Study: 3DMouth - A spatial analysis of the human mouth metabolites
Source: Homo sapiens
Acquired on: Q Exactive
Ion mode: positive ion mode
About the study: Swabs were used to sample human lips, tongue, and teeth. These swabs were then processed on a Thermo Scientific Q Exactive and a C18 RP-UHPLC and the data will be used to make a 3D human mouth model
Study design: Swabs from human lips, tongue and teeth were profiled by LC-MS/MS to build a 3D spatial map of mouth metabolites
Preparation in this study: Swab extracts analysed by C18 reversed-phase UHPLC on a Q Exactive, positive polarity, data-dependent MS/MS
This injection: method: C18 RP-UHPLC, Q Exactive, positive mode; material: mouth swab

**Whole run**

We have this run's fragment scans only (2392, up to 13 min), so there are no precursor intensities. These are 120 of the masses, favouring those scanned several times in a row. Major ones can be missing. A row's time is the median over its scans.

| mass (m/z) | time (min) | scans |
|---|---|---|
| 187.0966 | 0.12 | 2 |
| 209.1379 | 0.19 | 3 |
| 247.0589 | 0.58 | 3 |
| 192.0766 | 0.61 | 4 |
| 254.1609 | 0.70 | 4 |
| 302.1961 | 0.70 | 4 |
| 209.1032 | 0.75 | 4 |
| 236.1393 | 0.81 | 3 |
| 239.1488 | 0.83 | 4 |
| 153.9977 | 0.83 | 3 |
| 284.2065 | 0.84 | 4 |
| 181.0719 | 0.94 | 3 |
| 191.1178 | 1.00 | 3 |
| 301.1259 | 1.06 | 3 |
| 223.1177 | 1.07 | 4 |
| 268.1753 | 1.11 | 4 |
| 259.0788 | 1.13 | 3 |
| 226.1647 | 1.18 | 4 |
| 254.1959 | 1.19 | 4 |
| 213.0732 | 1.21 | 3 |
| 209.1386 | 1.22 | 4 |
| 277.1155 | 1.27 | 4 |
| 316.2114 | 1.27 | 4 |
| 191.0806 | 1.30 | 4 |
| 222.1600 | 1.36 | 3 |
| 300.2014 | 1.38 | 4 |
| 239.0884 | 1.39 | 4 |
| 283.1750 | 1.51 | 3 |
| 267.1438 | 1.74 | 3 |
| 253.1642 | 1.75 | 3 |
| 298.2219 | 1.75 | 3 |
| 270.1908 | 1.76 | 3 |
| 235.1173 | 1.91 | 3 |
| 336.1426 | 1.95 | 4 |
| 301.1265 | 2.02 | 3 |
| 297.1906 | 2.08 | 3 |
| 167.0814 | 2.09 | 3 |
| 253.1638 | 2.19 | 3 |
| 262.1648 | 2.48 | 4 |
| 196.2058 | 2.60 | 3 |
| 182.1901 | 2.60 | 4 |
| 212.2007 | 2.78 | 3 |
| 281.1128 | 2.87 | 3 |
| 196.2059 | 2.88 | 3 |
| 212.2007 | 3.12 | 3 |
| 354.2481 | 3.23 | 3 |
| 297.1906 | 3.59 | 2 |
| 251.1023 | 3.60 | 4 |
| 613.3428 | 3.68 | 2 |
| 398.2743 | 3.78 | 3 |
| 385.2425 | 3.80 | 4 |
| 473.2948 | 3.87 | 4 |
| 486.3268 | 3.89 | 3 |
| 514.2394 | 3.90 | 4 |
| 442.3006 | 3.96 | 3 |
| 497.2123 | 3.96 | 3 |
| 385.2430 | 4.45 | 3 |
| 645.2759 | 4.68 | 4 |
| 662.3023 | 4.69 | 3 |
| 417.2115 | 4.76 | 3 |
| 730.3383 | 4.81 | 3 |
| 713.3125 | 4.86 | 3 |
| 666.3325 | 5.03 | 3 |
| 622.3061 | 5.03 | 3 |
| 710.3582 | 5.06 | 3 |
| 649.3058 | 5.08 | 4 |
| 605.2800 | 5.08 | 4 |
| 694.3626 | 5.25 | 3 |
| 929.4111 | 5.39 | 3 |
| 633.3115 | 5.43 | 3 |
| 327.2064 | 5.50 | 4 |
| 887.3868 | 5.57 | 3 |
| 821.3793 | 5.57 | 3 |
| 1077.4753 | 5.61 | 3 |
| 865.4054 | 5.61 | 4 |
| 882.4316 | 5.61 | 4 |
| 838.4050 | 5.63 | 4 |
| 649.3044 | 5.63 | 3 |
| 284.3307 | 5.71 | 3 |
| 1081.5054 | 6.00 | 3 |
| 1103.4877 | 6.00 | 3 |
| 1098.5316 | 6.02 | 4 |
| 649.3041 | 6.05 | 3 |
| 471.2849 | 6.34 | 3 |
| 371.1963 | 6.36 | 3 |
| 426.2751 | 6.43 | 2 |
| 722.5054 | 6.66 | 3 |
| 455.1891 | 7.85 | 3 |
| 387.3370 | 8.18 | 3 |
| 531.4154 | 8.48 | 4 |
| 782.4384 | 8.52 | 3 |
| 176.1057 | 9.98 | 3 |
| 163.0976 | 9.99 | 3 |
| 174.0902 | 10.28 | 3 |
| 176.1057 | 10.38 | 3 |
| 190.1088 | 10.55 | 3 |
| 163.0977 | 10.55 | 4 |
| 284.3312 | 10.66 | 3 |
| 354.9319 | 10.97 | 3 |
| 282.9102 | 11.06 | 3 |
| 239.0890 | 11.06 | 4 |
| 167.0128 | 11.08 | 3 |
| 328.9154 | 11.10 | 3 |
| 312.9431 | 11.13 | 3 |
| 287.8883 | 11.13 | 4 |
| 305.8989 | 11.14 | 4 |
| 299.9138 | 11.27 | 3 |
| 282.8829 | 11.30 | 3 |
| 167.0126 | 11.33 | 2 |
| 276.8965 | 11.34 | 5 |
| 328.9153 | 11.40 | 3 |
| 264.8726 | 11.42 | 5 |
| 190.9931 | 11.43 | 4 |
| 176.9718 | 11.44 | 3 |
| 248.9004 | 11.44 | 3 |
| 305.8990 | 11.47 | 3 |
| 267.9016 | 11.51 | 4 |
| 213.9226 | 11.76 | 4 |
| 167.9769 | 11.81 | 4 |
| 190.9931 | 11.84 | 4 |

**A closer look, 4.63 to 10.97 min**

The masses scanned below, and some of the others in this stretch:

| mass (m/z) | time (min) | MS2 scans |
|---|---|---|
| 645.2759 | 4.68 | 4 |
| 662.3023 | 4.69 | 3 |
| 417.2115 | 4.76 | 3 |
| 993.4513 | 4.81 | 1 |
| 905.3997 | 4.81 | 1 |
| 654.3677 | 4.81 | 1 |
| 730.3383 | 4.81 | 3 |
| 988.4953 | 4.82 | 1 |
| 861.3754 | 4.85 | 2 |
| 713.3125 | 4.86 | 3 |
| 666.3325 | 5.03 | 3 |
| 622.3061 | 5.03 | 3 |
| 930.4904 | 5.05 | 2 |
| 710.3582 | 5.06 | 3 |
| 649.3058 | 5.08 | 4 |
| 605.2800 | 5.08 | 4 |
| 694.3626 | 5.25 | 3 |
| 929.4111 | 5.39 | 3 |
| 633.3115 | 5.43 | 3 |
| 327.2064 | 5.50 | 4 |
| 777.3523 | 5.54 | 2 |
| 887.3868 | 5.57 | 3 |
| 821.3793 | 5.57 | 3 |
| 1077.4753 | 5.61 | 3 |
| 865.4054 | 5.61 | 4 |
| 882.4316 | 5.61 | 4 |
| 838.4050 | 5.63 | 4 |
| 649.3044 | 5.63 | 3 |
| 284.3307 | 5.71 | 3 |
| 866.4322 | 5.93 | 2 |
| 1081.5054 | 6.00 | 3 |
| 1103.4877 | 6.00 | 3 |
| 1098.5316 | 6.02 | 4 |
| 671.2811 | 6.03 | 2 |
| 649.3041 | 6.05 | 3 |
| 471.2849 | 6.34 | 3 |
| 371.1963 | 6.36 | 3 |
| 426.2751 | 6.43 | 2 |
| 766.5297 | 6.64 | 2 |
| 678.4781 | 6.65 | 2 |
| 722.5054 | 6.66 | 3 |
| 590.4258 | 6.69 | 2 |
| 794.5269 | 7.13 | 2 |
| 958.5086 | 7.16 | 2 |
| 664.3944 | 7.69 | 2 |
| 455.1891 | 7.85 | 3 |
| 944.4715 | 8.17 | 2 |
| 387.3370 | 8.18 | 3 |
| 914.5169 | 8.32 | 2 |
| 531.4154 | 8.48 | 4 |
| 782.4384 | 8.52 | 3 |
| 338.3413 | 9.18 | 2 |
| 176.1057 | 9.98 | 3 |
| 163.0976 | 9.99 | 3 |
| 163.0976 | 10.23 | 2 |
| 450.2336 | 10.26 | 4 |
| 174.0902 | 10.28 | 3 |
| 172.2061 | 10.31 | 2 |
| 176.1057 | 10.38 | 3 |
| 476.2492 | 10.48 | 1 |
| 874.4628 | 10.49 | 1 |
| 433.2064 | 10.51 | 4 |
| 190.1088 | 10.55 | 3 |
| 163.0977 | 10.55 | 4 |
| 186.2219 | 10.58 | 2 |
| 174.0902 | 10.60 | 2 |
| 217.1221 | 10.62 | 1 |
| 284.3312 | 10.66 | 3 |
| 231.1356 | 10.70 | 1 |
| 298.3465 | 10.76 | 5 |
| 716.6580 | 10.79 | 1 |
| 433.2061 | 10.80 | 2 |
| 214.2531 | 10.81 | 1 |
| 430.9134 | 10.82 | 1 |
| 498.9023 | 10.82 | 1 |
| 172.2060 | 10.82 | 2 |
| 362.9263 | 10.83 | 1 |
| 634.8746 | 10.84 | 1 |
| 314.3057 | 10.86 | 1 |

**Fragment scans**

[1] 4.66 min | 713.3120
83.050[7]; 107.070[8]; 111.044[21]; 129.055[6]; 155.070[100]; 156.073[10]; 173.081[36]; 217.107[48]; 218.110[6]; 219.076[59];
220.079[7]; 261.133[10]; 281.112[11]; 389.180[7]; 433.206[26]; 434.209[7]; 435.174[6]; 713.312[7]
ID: Low-mass fragments fit 107.070 C4H11O3+. No formula scored well. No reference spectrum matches.

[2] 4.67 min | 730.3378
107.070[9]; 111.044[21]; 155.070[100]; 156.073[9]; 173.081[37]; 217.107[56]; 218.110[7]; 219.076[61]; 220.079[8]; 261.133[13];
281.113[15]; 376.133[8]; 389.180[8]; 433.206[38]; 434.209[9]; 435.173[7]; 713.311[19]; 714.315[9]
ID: Precursor loses NH3 to 713.311. Low-mass fragments fit 107.070 C4H11O3+. No formula scored well. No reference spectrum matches.

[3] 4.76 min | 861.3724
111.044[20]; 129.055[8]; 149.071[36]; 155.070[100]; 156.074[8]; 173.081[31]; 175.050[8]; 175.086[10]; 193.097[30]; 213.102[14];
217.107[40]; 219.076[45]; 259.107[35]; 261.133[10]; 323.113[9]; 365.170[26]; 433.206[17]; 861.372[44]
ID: No formula scored well. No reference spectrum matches.

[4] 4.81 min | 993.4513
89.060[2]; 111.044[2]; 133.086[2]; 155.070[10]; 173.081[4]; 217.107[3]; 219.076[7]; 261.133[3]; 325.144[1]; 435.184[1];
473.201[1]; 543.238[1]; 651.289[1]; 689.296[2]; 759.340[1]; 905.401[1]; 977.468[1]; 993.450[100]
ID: Ion C44H74NaO23+, likely [M+Na]+ of C44H74O23; structure open. This ion alone may not settle the call. Confidence 0.73.
Peaks: 993.450 precursor; 689.296 C30H50NaO16+; 173.081 C8H13O4+; 111.044 C6H7O2+; 89.060 C4H9O2+

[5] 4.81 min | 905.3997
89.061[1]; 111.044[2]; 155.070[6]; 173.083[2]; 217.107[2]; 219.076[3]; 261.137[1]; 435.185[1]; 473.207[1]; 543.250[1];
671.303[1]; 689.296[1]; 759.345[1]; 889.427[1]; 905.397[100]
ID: Ion C40H66NaO21+, likely [M+Na]+ of C40H66O21; structure open. This ion alone may not settle the call. Confidence 0.79.
Peaks: 905.397 precursor; 689.296 C30H50NaO16+; 671.303 C25H51O20+; 111.044 C6H7O2+; 89.061 C4H9O2+

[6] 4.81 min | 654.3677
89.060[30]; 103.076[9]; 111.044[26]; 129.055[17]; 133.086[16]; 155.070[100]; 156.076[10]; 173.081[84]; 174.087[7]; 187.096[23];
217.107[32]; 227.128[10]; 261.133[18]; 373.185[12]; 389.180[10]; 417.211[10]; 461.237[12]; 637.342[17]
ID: Tentative composition C30H56NO14+. Confidence 0.67.
Peaks: 637.342 C30H53O14+ (NH3 lost); 461.237 C22H37O10+ (C8H19NO4 lost); 417.211 C20H33O9+; 389.180 C18H29O9+; 373.185 C18H29O8+; 261.133 C12H21O6+; 227.128 C12H19O4+; 217.107 C10H17O5+; 187.096 C9H15O4+; 173.081 C8H13O4+; 129.055 C6H9O3+; 111.044 C6H7O2+; 103.076 C5H11O2+; 89.060 C4H9O2+

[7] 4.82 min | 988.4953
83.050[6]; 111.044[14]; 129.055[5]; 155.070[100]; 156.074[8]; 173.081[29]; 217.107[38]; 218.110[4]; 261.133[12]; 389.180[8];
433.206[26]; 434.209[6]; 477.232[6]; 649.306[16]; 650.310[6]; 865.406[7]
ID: Comes out with scan 4, and together they fit one molecule, C44H74O23, as [M+Na]+ there and [M+NH4]+ here. So this ion is probably C44H78NO23+.
Peaks: 649.306 C30H49O15+; 477.232 C22H37O11+; 433.206 C20H33O10+; 389.180 C18H29O9+; 261.133 C12H21O6+; 217.107 C10H17O5+; 173.081 C8H13O4+; 129.055 C6H9O3+; 111.044 C6H7O2+; 83.050 C5H7O+

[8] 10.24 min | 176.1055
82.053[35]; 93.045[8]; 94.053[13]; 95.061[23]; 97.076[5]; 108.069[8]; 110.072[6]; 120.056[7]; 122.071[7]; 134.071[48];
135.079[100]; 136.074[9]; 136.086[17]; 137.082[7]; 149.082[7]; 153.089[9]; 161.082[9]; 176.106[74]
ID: Low-mass fragments fit 97.076 C5H9N2+. No formula scored well. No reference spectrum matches.

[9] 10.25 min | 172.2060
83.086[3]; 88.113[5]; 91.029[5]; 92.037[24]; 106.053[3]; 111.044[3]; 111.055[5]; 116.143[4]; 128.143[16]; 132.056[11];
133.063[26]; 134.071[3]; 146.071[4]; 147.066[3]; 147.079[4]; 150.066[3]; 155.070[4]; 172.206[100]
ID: Tentative composition C11H26N+. The call may need more than this one scan.

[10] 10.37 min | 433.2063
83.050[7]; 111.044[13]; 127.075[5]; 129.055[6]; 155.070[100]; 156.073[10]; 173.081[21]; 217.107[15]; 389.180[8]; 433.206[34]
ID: Tentatively 1,4,7,14,17,20-hexaoxacyclohexacosane-8,13,21,26-tetrone, O=C1CCCCC(=O)OCCOCCOC(=O)CCCCC(=O)OCCOCCO1 (C20H32O10, [M+H]+). Confidence 0.67. Likely class: Carboxylic acids and derivatives.
Peaks: 433.206 precursor; 389.180 C18H29O9+ (C2H4O lost); 217.107 C10H17O5+; 173.081 C8H13O4+; 129.055 C6H9O3+; 127.075 C7H11O2+; 111.044 C6H7O2+; 83.050 C5H7O+
Chance of each structure for C20H32O10 [M+H]+: 1,4,7,14,17,20-hexaoxacyclohexacosane-8,13,21,26-tetrone, O=C1CCCCC(=O)OCCOCCOC(=O)CCCCC(=O)OCCOCCO1 (0.67); none of these (0.33)

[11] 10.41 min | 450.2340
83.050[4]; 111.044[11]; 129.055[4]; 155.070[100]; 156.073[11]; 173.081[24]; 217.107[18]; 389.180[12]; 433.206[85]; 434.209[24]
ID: Likely 1,4,7,14,17,20-hexaoxacyclohexacosane-8,13,21,26-tetrone, O=C1CCCCC(=O)OCCOCCOC(=O)CCCCC(=O)OCCOCCO1 (C20H32O10, [M+NH4]+). Confidence 0.74. Likely class: Carboxylic acids and derivatives.
Peaks: 433.206 C20H33O10+ (NH3 lost); 389.180 C18H29O9+ (C2H7NO lost); 217.107 C10H17O5+; 173.081 C8H13O4+; 129.055 C6H9O3+; 111.044 C6H7O2+; 83.050 C5H7O+
Chance of each structure for C20H32O10 [M+NH4]+: 1,4,7,14,17,20-hexaoxacyclohexacosane-8,13,21,26-tetrone, O=C1CCCCC(=O)OCCOCCOC(=O)CCCCC(=O)OCCOCCO1 (0.74); none of these (0.26)

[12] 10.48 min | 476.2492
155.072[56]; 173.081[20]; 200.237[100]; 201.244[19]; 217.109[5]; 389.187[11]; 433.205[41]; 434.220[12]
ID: Candidate ion formulas, none certain: C22H38NO10+, score 0.38. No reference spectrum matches.

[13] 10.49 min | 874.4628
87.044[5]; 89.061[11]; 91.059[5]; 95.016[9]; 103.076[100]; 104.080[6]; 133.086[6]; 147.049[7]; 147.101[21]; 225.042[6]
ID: Low-mass fragments fit 89.061 C4H9O2+, 87.044 C4H7O2+. No formula scored well. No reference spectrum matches.

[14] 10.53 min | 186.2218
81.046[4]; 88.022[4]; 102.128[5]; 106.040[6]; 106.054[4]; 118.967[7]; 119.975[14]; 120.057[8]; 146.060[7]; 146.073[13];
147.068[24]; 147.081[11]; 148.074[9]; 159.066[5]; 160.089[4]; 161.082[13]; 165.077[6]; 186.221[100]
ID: Tentative composition C12H28N+. May be an in-source fragment.

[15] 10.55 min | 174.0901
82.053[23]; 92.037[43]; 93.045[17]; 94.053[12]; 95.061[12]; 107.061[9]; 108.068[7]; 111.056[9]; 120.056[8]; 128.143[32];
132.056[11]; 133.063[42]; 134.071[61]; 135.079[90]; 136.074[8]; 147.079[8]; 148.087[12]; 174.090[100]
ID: No formula scored well. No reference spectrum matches.

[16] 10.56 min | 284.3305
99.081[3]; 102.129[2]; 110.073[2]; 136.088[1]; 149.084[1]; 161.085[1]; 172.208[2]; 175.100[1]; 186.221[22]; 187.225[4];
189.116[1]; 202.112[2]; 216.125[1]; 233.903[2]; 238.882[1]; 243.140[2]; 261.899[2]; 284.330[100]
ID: Tentative composition C19H42N+. This scan alone may not settle the call. Confidence 0.81.
Peaks: 284.330 precursor; 186.221 C12H28N+ (C7H14 lost); 102.129 C6H16N+ (C13H26 lost)

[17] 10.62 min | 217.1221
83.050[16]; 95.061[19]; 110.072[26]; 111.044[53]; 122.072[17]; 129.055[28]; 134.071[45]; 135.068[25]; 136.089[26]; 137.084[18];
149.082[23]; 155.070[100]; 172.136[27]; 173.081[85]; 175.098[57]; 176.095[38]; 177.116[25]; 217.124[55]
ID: Tentative composition C14H17O2+. The call may need more than this one scan. Much of the strong signal is not assigned to this ion.

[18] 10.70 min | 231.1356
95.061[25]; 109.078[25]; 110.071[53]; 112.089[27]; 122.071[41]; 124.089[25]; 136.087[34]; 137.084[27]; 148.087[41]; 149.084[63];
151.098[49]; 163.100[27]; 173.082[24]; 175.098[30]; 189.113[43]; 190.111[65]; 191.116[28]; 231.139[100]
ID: Low-mass fragments fit 95.061 C5H7N2+. No formula scored well. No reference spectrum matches.

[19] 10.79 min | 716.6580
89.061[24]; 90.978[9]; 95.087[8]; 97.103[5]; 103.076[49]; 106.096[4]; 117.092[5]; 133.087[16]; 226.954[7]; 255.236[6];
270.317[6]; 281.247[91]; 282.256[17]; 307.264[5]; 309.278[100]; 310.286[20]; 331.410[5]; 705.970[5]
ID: Low-mass fragments fit 97.103 C7H13+, 95.087 C7H11+, 89.061 C4H9O2+. Commonly read as 89.061 (polyethylene glycol unit), though other structures fit. No formula scored well. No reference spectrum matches.

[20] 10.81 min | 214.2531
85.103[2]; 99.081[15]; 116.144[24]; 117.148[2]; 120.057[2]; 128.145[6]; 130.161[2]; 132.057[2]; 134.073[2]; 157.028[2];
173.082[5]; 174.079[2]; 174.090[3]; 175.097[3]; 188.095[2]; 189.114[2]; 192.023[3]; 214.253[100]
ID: Tentative composition C14H32N+. This scan alone may not settle the call.

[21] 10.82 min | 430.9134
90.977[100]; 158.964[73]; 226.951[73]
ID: Reads as salt cluster ion. Confidence 0.80.

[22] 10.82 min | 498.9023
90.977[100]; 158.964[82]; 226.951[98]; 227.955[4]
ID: Reads as salt cluster ion. Confidence 0.96.

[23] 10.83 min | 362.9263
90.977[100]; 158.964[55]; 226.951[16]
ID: Reads as salt cluster ion. Confidence 0.94.

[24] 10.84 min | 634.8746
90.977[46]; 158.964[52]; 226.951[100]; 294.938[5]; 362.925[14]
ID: Reads as salt cluster ion. Confidence 0.80.

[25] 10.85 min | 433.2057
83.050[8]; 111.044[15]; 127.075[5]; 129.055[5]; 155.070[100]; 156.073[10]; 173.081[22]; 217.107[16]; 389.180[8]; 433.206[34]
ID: Tentatively 1,4,7,14,17,20-hexaoxacyclohexacosane-8,13,21,26-tetrone, O=C1CCCCC(=O)OCCOCCOC(=O)CCCCC(=O)OCCOCCO1 (C20H32O10, [M+H]+). Confidence 0.67. Likely class: Carboxylic acids and derivatives.
Peaks: 433.206 precursor; 389.180 C18H29O9+ (C2H4O lost); 217.107 C10H17O5+; 173.081 C8H13O4+; 129.055 C6H9O3+; 127.075 C7H11O2+; 111.044 C6H7O2+; 83.050 C5H7O+
Chance of each structure for C20H32O10 [M+H]+: 1,4,7,14,17,20-hexaoxacyclohexacosane-8,13,21,26-tetrone, O=C1CCCCC(=O)OCCOCCOC(=O)CCCCC(=O)OCCOCCO1 (0.67); none of these (0.33)

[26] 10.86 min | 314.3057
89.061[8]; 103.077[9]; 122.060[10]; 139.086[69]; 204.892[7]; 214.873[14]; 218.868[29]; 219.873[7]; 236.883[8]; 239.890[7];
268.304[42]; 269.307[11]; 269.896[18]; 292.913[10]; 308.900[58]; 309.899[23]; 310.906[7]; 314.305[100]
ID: Composition C19H40NO2+; not identified further. This scan alone may not settle the call. Much of the strong signal is not assigned to this ion.

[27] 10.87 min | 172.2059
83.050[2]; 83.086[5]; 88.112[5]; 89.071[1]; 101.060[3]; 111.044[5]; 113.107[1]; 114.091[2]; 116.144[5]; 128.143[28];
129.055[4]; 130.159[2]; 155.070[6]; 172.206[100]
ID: Ion C11H26N+, likely [M+H]+ of C11H25N; structure open. Confidence 0.83. Likely class: Organonitrogen compounds.
Peaks: 172.206 precursor; 130.159 C8H20N+ (C3H6 lost); 128.143 C8H18N+ (C3H8 lost); 116.144 C7H18N+ (C4H8 lost); 88.112 C5H14N+ (C6H12 lost); 83.086 C6H11+

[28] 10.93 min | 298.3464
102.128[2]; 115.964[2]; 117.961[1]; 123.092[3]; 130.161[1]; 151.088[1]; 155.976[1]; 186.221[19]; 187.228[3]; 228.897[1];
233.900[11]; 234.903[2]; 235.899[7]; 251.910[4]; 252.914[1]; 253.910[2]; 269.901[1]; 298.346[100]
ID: Tentative composition C20H44N+.

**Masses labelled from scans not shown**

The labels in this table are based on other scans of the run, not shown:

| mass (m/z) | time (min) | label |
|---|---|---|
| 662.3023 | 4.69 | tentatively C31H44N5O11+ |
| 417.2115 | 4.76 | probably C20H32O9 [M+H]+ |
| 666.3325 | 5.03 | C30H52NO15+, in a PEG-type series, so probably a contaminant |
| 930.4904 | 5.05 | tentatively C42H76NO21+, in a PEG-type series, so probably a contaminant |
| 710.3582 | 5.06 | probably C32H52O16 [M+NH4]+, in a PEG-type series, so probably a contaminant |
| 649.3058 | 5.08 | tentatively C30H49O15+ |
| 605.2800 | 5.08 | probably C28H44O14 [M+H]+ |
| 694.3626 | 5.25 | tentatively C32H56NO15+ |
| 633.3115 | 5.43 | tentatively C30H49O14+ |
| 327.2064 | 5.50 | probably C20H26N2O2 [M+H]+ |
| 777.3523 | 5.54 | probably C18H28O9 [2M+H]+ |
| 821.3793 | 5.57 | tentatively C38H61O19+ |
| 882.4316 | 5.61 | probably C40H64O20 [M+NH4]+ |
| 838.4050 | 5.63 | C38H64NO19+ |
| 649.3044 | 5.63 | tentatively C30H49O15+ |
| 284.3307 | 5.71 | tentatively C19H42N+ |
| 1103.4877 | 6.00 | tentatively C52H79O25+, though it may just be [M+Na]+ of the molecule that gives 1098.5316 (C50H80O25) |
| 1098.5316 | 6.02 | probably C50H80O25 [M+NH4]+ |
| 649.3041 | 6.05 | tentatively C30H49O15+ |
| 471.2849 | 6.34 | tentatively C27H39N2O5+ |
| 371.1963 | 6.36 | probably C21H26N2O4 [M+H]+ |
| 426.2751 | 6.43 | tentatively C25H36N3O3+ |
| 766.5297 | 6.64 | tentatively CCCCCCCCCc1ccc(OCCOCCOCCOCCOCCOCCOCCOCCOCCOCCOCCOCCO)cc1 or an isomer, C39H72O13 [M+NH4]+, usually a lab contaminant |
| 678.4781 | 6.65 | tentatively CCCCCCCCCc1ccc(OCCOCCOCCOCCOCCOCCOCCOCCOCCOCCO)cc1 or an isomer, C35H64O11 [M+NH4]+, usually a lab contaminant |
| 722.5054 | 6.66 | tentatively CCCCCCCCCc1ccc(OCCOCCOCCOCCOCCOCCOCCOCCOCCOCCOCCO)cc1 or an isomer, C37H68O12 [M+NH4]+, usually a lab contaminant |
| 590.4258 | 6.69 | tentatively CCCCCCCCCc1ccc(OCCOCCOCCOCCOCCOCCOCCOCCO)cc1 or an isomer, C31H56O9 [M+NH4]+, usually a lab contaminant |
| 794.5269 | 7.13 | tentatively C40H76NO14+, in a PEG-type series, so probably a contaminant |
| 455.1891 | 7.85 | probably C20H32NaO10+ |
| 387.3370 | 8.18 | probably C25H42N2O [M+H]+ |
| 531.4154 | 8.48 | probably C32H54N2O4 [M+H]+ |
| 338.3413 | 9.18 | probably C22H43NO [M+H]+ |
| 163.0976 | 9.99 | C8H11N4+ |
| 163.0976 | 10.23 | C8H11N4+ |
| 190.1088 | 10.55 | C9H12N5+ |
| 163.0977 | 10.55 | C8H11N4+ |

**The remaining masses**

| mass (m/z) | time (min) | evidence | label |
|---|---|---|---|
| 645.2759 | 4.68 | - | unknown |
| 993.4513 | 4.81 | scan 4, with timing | probably [M+Na]+ of the molecule that gives 988.4953 (C44H74O23) |
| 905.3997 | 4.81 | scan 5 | probably C40H66O21 [M+Na]+ |
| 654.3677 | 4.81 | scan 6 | tentatively C30H56NO14+ |
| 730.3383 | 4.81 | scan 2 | unknown |
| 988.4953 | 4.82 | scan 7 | probably C44H74O23 [M+NH4]+ |
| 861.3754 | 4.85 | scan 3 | unknown |
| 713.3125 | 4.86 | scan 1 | unknown |
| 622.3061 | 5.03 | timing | probably [M+NH4]+ of the molecule that gives 605.2800 (C28H44O14) |
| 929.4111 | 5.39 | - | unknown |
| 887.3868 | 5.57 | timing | probably [M+Na]+ of the molecule that gives 882.4316 (C40H64O20) |
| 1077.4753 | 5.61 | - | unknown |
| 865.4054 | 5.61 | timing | probably [M+H]+ of the molecule that gives 882.4316 (C40H64O20) |
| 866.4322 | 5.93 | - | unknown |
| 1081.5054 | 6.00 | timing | probably [M+H]+ of the molecule that gives 1098.5316 (C50H80O25) |
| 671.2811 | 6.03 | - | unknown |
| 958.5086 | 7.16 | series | likely an ethoxylated polymer, in a series 44.026 Da apart in neutral mass |
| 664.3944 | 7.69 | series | likely an ethoxylated polymer, in a series 44.026 Da apart in neutral mass |
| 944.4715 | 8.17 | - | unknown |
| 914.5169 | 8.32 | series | likely an ethoxylated polymer, in a series 44.026 Da apart in neutral mass |
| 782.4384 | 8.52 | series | likely an ethoxylated polymer, in a series 44.026 Da apart in neutral mass |
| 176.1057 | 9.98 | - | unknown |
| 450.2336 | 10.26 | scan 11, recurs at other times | likely 1,4,7,14,17,20-hexaoxacyclohexacosane-8,13,21,26-tetrone, C20H32O10 [M+NH4]+, usually a lab contaminant (perhaps background, or a peak's tail) |
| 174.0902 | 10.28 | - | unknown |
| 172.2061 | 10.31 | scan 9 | tentatively C11H26N+ |
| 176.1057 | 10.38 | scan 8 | unknown |
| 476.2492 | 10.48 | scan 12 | unknown |
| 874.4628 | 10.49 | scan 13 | unknown |
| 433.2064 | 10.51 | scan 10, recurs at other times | tentatively 1,4,7,14,17,20-hexaoxacyclohexacosane-8,13,21,26-tetrone, C20H32O10 [M+H]+, usually a lab contaminant (perhaps background, or a peak's tail) |
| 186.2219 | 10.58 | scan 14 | tentatively C12H28N+ |
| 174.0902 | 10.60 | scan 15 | unknown |
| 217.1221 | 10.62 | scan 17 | tentatively C14H17O2+ (the spectrum may be mixed) |
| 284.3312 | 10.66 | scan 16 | tentatively C19H42N+ |
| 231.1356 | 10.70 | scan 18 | unknown |
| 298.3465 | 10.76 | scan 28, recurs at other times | tentatively C20H44N+ (perhaps background, or a peak's tail) |
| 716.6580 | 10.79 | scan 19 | unknown |
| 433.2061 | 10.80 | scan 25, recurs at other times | tentatively 1,4,7,14,17,20-hexaoxacyclohexacosane-8,13,21,26-tetrone, C20H32O10 [M+H]+, usually a lab contaminant (perhaps background, or a peak's tail) |
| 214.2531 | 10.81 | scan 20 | tentatively C14H32N+ |
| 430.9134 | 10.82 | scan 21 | probably a salt cluster ion |
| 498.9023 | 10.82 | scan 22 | probably a salt cluster ion |
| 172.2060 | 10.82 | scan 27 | probably C11H25N [M+H]+ |
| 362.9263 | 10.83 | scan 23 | probably a salt cluster ion |
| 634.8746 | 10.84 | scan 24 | probably a salt cluster ion |
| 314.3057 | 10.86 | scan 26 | probably C19H40NO2+ (the spectrum may be mixed) |

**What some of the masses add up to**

- At 4.82 min, 2 masses probably come from one molecule, C44H74O23: 988.4953 [M+NH4]+ and 993.4513 [M+Na]+.
- At 5.08 min, 2 masses probably come from one molecule, C28H44O14: 605.2800 [M+H]+ and 622.3061 [M+NH4]+.
- At 5.61 min, 3 masses probably come from one molecule, C40H64O20: 882.4316 [M+NH4]+, 865.4054 [M+H]+ and 887.3868 [M+Na]+.
- At 6.02 min, 2 masses probably come from one molecule, C50H80O25: 1098.5316 [M+NH4]+ and 1081.5054 [M+H]+.